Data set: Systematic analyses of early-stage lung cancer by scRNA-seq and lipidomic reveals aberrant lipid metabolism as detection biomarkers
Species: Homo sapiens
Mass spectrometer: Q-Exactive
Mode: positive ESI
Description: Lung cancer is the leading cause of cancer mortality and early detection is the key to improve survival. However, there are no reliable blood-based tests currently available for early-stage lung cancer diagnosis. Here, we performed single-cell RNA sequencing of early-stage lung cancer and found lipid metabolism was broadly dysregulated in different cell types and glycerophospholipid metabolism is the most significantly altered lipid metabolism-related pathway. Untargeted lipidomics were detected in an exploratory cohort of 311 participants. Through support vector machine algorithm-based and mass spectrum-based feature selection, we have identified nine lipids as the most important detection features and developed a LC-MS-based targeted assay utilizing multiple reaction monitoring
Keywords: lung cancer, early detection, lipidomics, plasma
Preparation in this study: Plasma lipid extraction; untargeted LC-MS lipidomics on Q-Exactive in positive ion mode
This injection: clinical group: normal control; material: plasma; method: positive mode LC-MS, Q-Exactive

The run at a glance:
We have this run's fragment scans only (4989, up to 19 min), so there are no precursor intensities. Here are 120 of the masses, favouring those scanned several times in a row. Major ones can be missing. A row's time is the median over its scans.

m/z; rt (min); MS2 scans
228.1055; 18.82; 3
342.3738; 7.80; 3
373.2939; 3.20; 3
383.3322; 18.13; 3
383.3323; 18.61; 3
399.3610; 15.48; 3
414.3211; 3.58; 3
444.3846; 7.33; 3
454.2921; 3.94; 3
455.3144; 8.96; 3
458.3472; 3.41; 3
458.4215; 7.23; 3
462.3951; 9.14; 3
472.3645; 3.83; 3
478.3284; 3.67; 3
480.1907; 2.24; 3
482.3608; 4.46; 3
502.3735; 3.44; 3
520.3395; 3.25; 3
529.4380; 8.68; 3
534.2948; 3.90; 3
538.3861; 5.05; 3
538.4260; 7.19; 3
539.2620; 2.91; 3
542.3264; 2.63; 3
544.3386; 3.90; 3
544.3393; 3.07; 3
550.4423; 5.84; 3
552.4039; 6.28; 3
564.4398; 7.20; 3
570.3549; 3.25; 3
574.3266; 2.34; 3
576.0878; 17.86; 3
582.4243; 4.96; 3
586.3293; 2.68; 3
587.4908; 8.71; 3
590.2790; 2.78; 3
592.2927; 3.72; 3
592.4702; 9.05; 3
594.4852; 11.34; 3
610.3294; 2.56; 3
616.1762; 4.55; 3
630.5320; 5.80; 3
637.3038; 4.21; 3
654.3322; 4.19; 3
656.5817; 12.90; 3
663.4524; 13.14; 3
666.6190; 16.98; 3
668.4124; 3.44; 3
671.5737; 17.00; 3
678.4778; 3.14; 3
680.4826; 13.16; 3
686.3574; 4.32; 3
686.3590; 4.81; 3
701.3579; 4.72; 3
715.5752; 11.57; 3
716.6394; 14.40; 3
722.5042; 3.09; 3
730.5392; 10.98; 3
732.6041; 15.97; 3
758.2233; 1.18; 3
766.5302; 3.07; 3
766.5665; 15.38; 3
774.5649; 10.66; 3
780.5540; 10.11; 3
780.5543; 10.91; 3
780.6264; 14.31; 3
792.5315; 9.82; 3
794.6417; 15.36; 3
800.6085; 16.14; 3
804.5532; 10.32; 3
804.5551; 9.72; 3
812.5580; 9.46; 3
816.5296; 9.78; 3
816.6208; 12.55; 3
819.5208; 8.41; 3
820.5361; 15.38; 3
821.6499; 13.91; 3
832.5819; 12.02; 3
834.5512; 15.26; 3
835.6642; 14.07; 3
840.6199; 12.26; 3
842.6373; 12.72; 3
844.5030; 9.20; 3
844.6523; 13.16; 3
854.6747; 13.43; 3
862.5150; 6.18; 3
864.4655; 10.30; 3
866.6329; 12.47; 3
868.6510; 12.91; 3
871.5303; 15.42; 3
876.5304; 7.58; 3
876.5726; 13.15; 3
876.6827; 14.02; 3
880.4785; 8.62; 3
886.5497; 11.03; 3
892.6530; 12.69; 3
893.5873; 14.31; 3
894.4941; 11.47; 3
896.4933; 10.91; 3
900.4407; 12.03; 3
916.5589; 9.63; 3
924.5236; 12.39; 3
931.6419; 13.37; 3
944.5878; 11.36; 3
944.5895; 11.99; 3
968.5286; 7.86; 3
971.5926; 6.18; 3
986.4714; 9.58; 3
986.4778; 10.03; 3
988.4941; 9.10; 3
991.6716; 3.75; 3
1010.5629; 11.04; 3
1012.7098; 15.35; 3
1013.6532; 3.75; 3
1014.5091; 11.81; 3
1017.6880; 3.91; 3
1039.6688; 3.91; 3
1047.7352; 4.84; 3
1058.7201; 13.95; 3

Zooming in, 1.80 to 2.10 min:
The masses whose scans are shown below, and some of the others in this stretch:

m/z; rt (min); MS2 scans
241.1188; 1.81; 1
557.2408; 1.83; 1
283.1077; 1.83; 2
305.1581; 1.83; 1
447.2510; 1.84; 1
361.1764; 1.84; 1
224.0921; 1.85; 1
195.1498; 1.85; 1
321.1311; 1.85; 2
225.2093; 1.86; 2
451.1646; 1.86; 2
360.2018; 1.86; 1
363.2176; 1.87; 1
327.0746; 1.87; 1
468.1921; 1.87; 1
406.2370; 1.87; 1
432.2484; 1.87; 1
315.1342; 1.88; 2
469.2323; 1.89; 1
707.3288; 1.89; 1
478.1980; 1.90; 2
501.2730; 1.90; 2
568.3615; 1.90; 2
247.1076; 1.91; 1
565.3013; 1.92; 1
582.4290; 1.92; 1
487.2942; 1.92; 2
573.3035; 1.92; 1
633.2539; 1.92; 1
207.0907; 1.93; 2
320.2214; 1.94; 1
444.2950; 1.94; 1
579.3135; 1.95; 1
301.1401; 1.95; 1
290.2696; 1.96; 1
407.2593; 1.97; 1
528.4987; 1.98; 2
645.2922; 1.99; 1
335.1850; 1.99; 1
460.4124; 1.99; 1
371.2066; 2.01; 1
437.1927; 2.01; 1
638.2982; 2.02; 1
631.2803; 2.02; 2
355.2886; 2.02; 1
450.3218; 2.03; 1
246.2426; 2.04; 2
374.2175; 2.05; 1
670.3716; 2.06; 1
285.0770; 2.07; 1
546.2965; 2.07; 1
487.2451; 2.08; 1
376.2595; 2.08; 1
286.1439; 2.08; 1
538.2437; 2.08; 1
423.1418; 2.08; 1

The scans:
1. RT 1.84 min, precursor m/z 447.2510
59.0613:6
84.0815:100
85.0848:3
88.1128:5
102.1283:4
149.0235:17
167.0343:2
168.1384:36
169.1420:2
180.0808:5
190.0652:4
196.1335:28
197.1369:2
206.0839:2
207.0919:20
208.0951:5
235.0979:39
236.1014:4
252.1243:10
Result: [M+H]+ of C25H30N6O2, probably CCCCC(=O)NC1(C(=O)NCc2ccc(-c3ccccc3-c3nn[nH]n3)cc2)CCCC1. Likely class: Benzene and substituted derivatives.
Possible structures for C25H30N6O2 [M+H]+ (probability):
- 0.74 CCCCC(=O)NC1(C(=O)NCc2ccc(-c3ccccc3-c3nn[nH]n3)cc2)CCCC1
- 0.26 something else
Peaks:
- 59.0613 = C2H7N2+
- 84.0815 = C5H10N+
- 88.1128 = C5H14N+
- 168.1384 = C10H18NO+ (piece *C1(NC(=O)CCCC)CCCC1)
- 180.0808 = C13H10N+
- 190.0652 = C14H8N+
- 196.1335 = C11H18NO2+ (piece *C(=O)C1(NC(=O)CCCC)CCCC1)
- 207.0919 = C14H11N2+
- 235.0979 = C14H11N4+ (piece *Cc1ccc(-c2ccccc2-c2nn[nH]n2)cc1)
- 252.1243 = C14H14N5+ (piece *NCc1ccc(-c2ccccc2-c2nn[nH]n2)cc1)

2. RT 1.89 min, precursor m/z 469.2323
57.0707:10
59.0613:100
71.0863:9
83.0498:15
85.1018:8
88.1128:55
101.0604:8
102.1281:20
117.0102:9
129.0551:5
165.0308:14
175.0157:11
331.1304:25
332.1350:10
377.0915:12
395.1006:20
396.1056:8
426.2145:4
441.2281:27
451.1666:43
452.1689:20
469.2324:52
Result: Comes out with scan 1, and the two masses fit one molecule, C25H30N6O2, as [M+H]+ there and [M+Na]+ here. Tentatively CCCCC(=O)NC1(C(=O)NCc2ccc(-c3ccccc3-c3nn[nH]n3)cc2)CCCC1 (C25H30N6O2, [M+Na]+).
Possible structures for C25H30N6O2 [M+Na]+ (probability):
- 0.68 CCCCC(=O)NC1(C(=O)NCc2ccc(-c3ccccc3-c3nn[nH]n3)cc2)CCCC1
- 0.32 something else
Peaks:
- 57.0707 = C4H9+
- 59.0613 = C2H7N2+
- 71.0863 = C5H11+
- 83.0498 = C5H7O+
- 85.1018 = C6H13+
- 88.1128 = C5H14N+
- 101.0604 = C5H9O2+
- 102.1281 = C6H16N+
- 469.2324 = precursor

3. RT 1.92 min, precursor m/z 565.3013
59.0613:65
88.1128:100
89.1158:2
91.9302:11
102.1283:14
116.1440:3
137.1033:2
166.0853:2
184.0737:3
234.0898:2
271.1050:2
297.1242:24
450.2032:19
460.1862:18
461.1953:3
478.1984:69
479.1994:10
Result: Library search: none. No confident formula. Fragments with one fitting formula: 102.1283 C6H16N+, 88.1128 C5H14N+, 59.0613 C2H7N2+.

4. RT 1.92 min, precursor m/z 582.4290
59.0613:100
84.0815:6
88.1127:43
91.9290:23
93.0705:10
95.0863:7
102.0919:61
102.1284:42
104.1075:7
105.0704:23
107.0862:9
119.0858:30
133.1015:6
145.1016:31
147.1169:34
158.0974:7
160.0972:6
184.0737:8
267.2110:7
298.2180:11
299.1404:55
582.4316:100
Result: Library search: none. No confident formula. Fragments with one fitting formula: 158.0974 C11H12N+, 107.0862 C8H11+, 105.0704 C8H9+, 104.1075 C5H14NO+, 102.1284 C6H16N+, 95.0863 C7H11+, 93.0705 C7H9+, 88.1127 C5H14N+, 84.0815 C5H10N+, 59.0613 C2H7N2+.

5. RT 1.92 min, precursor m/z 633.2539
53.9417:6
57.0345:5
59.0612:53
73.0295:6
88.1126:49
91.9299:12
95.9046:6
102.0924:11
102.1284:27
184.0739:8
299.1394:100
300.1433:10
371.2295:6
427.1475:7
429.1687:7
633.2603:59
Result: Tentative composition C33H37N4O9+. Another ion of the same compound would help confirm this.
Peaks:
- 57.0345 = C3H5O+
- 59.0612 = C2H7N2+
- 73.0295 = C3H5O2+
- 88.1126 = C5H14N+
- 102.0924 = C5H12NO+
- 102.1284 = C6H16N+
- 299.1394 = C17H19N2O3+
- 427.1475 = C17H23N4O9+
- 633.2603 = precursor

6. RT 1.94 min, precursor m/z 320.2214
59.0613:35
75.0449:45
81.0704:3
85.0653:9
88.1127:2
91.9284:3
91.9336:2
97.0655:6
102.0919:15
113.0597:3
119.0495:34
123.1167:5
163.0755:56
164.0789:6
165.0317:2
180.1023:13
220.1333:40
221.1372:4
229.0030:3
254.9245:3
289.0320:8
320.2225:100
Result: C19H30NO3+; most likely C19H29NO3 as [M+H]+. No structure assigned.
Peaks:
- 75.0449 = C3H7O2+
- 81.0704 = C6H9+
- 85.0653 = C5H9O+
- 88.1127 = C5H14N+
- 97.0655 = C6H9O+
- 102.0919 = C5H12NO+
- 113.0597 = C6H9O2+
- 119.0495 = C8H7O+
- 123.1167 = C9H15+
- 163.0755 = C10H11O2+
- 180.1023 = C10H14NO2+
- 220.1333 = C13H18NO2+
- 320.2225 = precursor

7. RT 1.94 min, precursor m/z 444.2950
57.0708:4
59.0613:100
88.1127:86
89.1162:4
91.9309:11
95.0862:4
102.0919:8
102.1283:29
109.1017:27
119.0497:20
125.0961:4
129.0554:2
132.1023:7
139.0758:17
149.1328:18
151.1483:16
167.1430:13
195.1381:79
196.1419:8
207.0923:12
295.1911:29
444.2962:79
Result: Tentative composition C23H42NO7+. The call may need more than this one scan.
Peaks:
- 109.1017 = C8H13+
- 119.0497 = C8H7O+
- 125.0961 = C8H13O+
- 139.0758 = C8H11O2+
- 149.1328 = C11H17+
- 151.1483 = C11H19+
- 167.1430 = C11H19O+
- 195.1381 = C12H19O2+
- 295.1911 = C17H27O4+
- 444.2962 = precursor

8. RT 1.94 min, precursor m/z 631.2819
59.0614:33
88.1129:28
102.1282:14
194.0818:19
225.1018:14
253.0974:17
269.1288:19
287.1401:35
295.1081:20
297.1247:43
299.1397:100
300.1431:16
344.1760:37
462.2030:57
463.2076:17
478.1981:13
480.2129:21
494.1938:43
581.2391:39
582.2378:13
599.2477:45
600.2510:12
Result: C34H39N4O8+; most likely C34H38N4O8 as [M+H]+. No structure assigned. Likely class: Tetrapyrroles and derivatives.
Peaks:
- 59.0614 = C2H7N2+
- 88.1129 = C5H14N+
- 102.1282 = C6H16N+
- 194.0818 = C10H12NO3+
- 225.1018 = C14H13N2O+
- 253.0974 = C15H13N2O2+
- 269.1288 = C16H17N2O2+
- 287.1401 = C16H19N2O3+
- 295.1081 = C17H15N2O3+
- 297.1247 = C17H17N2O3+
- 299.1397 = C17H19N2O3+
- 344.1760 = C22H22N3O+
- 462.2030 = C26H28N3O5+
- 478.1981 = C26H28N3O6+
- 494.1938 = C26H28N3O7+
- 581.2391 = C33H33N4O6+
- 599.2477 = C33H35N4O7+ (CH4O lost)

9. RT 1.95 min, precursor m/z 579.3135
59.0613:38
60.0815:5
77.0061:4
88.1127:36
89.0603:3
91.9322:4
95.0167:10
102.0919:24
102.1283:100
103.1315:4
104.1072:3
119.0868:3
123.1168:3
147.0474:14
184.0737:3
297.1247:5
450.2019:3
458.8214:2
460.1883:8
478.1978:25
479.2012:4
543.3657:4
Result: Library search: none. No confident formula. Fragments with one fitting formula: 102.1283 C6H16N+, 88.1127 C5H14N+, 59.0613 C2H7N2+.

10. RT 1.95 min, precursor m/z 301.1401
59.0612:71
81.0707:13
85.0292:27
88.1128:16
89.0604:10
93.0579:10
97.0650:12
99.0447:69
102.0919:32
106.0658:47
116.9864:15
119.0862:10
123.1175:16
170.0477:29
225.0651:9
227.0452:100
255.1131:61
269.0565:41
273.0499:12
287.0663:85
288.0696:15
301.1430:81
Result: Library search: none. No confident formula. Fragments with one fitting formula: 123.1175 C9H15+, 119.0862 C9H11+, 106.0658 C7H8N+, 89.0604 C4H9O2+, 88.1128 C5H14N+, 85.0292 C4H5O2+, 81.0707 C6H9+, 59.0612 C2H7N2+.

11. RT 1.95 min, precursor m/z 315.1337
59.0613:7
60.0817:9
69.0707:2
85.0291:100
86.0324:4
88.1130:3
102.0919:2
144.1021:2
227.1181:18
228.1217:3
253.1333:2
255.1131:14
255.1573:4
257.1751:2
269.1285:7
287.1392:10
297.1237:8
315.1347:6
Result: C17H19N2O4+; most likely C17H18N2O4 as [M+H]+. No structure assigned.
Possible structures for C17H18N2O4 [M+H]+ (probability):
- 0.08 C=CC1=C(C)C(=O)NC1=Cc1[nH]c(C=O)c(CCC(=O)O)c1C
- 0.04 C=CC1=C(C)C(=Cc2[nH]c(C=O)c(CCC(=O)O)c2C)NC1=O
- 0.88 something else
Peaks:
- 59.0613 = C2H7N2+
- 60.0817 = C3H10N+
- 85.0291 = C4H5O2+
- 227.1181 = C14H15N2O+ (C3H4O3 lost)
- 255.1131 = C15H15N2O2+ (C2H4O2 lost)
- 269.1285 = C16H17N2O2+ (CH2O2 lost)
- 287.1392 = C16H19N2O3+ (CO lost)
- 297.1237 = C17H17N2O3+ (H2O lost)
- 315.1347 = precursor

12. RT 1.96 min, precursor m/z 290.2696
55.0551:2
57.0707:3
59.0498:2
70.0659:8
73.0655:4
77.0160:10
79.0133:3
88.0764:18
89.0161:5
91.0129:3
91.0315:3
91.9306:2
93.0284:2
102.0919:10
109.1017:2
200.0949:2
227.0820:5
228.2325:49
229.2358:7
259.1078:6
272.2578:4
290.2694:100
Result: Tentatively 2-[decyl-[2-(2-hydroxyethoxy)ethyl]amino]ethanol, CCCCCCCCCCN(CCO)CCOCCO or a related isomer (C16H35NO3, [M+H]+). Likely class: Organonitrogen compounds.
Peaks:
- 55.0551 = C4H7+
- 57.0707 = C4H9+
- 59.0498 = C3H7O+
- 70.0659 = C4H8N+
- 73.0655 = C4H9O+
- 88.0764 = C4H10NO+
- 102.0919 = C5H12NO+
- 228.2325 = C14H30NO+ (C2H6O2 lost)
- 272.2578 = C16H34NO2+ (H2O lost)
- 290.2694 = precursor

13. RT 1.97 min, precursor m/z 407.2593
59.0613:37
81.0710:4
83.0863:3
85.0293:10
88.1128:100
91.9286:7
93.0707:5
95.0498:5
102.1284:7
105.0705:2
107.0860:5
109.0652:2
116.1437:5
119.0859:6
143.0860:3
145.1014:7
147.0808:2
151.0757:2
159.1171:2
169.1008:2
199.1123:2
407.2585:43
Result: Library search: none. No confident formula. Fragments with one fitting formula: 116.1437 C7H18N+, 102.1284 C6H16N+, 93.0707 C7H9+, 88.1128 C5H14N+, 85.0293 C4H5O2+, 59.0613 C2H7N2+.

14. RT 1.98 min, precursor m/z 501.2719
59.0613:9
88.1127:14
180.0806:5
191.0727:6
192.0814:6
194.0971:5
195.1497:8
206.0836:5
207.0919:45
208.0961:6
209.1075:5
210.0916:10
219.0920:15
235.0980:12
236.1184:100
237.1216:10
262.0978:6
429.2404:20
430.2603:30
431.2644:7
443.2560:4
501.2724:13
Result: C27H33N8O2+; most likely C27H32N8O2 as [M+H]+. No structure assigned.
Peaks:
- 59.0613 = C2H7N2+
- 88.1127 = C5H14N+
- 180.0806 = C13H10N+
- 192.0814 = C14H10N+
- 194.0971 = C14H12N+
- 195.1497 = C11H19N2O+
- 207.0919 = C14H11N2+
- 209.1075 = C14H13N2+
- 210.0916 = C14H12NO+
- 219.0920 = C15H11N2+
- 235.0980 = C14H11N4+
- 236.1184 = C15H14N3+
- 262.0978 = C16H12N3O+
- 429.2404 = C25H29N6O+ (C2H4N2O lost)
- 430.2603 = C26H32N5O+ (CHN3O lost)
- 443.2560 = C26H31N6O+ (CH2N2O lost)
- 501.2724 = precursor

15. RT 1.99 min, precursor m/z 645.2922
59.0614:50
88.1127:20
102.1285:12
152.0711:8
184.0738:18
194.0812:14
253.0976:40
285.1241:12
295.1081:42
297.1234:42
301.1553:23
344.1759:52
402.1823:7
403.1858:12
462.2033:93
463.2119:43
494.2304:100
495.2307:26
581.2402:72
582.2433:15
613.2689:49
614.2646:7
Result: C35H41N4O8+; most likely C35H40N4O8 as [M+H]+. No structure assigned.
Possible structures for C35H40N4O8 [M+H]+ (probability):
- 0.19 C=CC1=C(C)C(=C(OC)c2[nH]c(C(OC)c3[nH]c(C=C4NC(=O)C(C)=C4C=C)c(C)c3CCC(=O)O)c(CCC(=O)O)c2C)NC1=O
- 0.81 something else
Peaks:
- 59.0614 = C2H7N2+
- 88.1127 = C5H14N+
- 102.1285 = C6H16N+
- 152.0711 = C8H10NO2+
- 194.0812 = C10H12NO3+
- 253.0976 = C15H13N2O2+
- 285.1241 = C16H17N2O3+
- 295.1081 = C17H15N2O3+
- 301.1553 = C17H21N2O3+
- 344.1759 = C22H22N3O+
- 402.1823 = C24H24N3O3+
- 462.2033 = C26H28N3O5+
- 494.2304 = C27H32N3O6+
- 581.2402 = C33H33N4O6+
- 613.2689 = C34H37N4O7+ (CH4O lost)

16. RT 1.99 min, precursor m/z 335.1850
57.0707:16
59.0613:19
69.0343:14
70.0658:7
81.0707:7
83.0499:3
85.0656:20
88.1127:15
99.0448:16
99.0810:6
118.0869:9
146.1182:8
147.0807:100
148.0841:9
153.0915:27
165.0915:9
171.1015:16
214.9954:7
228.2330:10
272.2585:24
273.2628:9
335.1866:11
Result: Tentative composition C19H27O5+. The call may need more than this one scan.
Peaks:
- 57.0707 = C4H9+
- 69.0343 = C4H5O+
- 81.0707 = C6H9+
- 85.0656 = C5H9O+
- 99.0448 = C5H7O2+
- 99.0810 = C6H11O+
- 147.0807 = C10H11O+
- 153.0915 = C9H13O2+
- 165.0915 = C10H13O2+
- 171.1015 = C9H15O3+
- 335.1866 = precursor

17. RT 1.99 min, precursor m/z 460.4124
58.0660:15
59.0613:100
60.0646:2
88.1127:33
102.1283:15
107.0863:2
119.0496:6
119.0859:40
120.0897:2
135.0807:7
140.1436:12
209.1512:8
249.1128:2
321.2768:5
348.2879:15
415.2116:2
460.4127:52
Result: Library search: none. No confident formula. Fragments with one fitting formula: 140.1436 C9H18N+, 102.1283 C6H16N+, 88.1127 C5H14N+, 59.0613 C2H7N2+, 58.0660 C3H8N+.

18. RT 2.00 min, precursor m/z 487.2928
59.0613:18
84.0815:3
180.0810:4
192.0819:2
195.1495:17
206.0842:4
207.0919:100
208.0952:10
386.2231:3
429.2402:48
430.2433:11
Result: Tentative composition C27H35N8O+.
Peaks:
- 59.0613 = C2H7N2+
- 180.0810 = C13H10N+
- 195.1495 = C11H19N2O+
- 207.0919 = C14H11N2+
- 429.2402 = C25H29N6O+ (C2H6N2 lost)

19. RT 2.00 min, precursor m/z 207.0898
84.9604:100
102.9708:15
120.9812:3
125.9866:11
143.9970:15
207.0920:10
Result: Reads as calcium adduct ion (CaC8H18NONa+).

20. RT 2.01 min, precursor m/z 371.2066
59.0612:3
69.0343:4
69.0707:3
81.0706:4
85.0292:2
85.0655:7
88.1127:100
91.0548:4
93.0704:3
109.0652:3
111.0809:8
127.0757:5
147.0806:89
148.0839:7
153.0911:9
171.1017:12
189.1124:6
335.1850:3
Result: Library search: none. Candidate ion formulas, none certain: C20H27N4O3+ 0.12. Fragments with one fitting formula: 88.1127 C5H14N+.

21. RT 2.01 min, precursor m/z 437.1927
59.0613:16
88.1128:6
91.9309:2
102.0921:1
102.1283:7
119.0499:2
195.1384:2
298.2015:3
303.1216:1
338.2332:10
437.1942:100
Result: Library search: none. Candidate ion formulas, none certain: C22H30KN4O3+ 0.58. If right, neutral C22H30N4O3, [M+K]+. Under C22H30KN4O3+: fragments: 303.1216 C13H20KN4O2+, 195.1384 C12H19O2+, 119.0499 C8H7O+, 102.1283 C6H16N+, 102.0921 C5H12NO+, 88.1128 C5H14N+, 59.0613 C2H7N2+.

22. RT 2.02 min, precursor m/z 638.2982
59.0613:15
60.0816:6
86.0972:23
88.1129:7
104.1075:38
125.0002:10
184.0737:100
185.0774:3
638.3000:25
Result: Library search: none. No confident formula. Fragments with one fitting formula: 104.1075 C5H14NO+, 88.1129 C5H14N+, 86.0972 C5H12N+, 60.0816 C3H10N+, 59.0613 C2H7N2+. Commonly read as 104.1075 (choline), though other structures fit.

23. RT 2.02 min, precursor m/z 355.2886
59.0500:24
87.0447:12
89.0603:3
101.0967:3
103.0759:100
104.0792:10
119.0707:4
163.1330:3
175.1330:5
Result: C17H40NO6+; most likely C17H36O6 as [M+NH4]+. No structure assigned. The selected precursor is its M+1 isotope peak.

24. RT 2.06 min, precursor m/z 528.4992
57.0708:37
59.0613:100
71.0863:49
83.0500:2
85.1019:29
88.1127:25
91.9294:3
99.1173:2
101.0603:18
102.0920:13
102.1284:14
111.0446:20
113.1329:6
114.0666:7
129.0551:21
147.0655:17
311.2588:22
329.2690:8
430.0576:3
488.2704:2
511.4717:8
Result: The ion is C32H66NO4+.
Peaks:
- 57.0708 = C4H9+
- 71.0863 = C5H11+
- 85.1019 = C6H13+
- 101.0603 = C5H9O2+
- 111.0446 = C6H7O2+
- 113.1329 = C8H17+
- 129.0551 = C6H9O3+
- 147.0655 = C6H11O4+
- 329.2690 = C19H37O4+
- 511.4717 = C32H63O4+ (NH3 lost)

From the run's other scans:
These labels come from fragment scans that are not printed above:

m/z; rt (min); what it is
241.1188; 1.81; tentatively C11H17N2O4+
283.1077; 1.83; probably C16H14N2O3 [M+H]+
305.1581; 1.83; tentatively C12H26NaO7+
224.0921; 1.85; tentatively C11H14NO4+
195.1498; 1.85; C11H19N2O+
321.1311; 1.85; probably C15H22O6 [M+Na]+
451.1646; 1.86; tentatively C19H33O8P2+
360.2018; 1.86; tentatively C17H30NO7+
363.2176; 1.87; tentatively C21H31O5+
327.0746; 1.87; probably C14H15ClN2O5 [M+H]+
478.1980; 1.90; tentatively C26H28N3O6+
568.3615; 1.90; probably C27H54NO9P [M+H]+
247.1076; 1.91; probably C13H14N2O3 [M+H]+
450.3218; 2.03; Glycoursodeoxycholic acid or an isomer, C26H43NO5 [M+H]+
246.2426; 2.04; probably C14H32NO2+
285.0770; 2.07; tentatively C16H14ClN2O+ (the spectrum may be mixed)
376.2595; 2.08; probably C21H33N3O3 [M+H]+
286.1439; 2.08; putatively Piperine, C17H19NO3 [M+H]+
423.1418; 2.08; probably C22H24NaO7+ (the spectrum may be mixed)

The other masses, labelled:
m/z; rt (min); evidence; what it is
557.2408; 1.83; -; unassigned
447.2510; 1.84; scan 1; likely CCCCC(=O)NC1(C(=O)NCc2ccc(-c3ccccc3-c3nn[nH]n3)cc2)CCCC1, C25H30N6O2 [M+H]+
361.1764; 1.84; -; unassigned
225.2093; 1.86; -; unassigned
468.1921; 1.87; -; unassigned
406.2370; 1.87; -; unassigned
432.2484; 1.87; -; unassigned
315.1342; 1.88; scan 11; probably C17H18N2O4 [M+H]+
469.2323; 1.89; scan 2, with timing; probably [M+Na]+ of the molecule that gives 447.2510 (C25H30N6O2)
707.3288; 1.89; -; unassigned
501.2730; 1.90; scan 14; probably C27H32N8O2 [M+H]+
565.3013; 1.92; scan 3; unassigned
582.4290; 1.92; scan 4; unassigned
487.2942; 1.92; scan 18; tentatively C27H35N8O+
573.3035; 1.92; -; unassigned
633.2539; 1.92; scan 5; tentatively C33H37N4O9+
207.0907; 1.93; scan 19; probably a calcium adduct ion
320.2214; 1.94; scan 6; probably C19H29NO3 [M+H]+
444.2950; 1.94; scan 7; tentatively C23H42NO7+
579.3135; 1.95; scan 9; unassigned
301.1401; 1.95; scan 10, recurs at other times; unassigned (perhaps background, or a peak's tail)
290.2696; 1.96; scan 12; tentatively 2-[decyl-[2-(2-hydroxyethoxy)ethyl]amino]ethanol or an isomer, C16H35NO3 [M+H]+, usually a lab contaminant
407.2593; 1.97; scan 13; unassigned
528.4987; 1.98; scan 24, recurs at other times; C32H66NO4+ (perhaps background, or a peak's tail)
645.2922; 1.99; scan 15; probably C35H40N4O8 [M+H]+
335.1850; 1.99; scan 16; tentatively C19H27O5+
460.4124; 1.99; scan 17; unassigned
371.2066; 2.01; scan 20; unassigned
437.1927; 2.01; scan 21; unassigned
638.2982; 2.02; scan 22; unassigned
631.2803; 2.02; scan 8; probably C34H38N4O8 [M+H]+
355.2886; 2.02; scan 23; perhaps an isotope peak of C17H40NO6+
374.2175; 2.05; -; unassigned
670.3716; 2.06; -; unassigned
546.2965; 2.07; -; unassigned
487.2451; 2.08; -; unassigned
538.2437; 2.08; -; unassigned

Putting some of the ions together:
- At 1.84 min, 2 masses probably come from one molecule, likely CCCCC(=O)NC1(C(=O)NCc2ccc(-c3ccccc3-c3nn[nH]n3)cc2)CCCC1 (C25H30N6O2): 447.2510 [M+H]+ and 469.2323 [M+Na]+.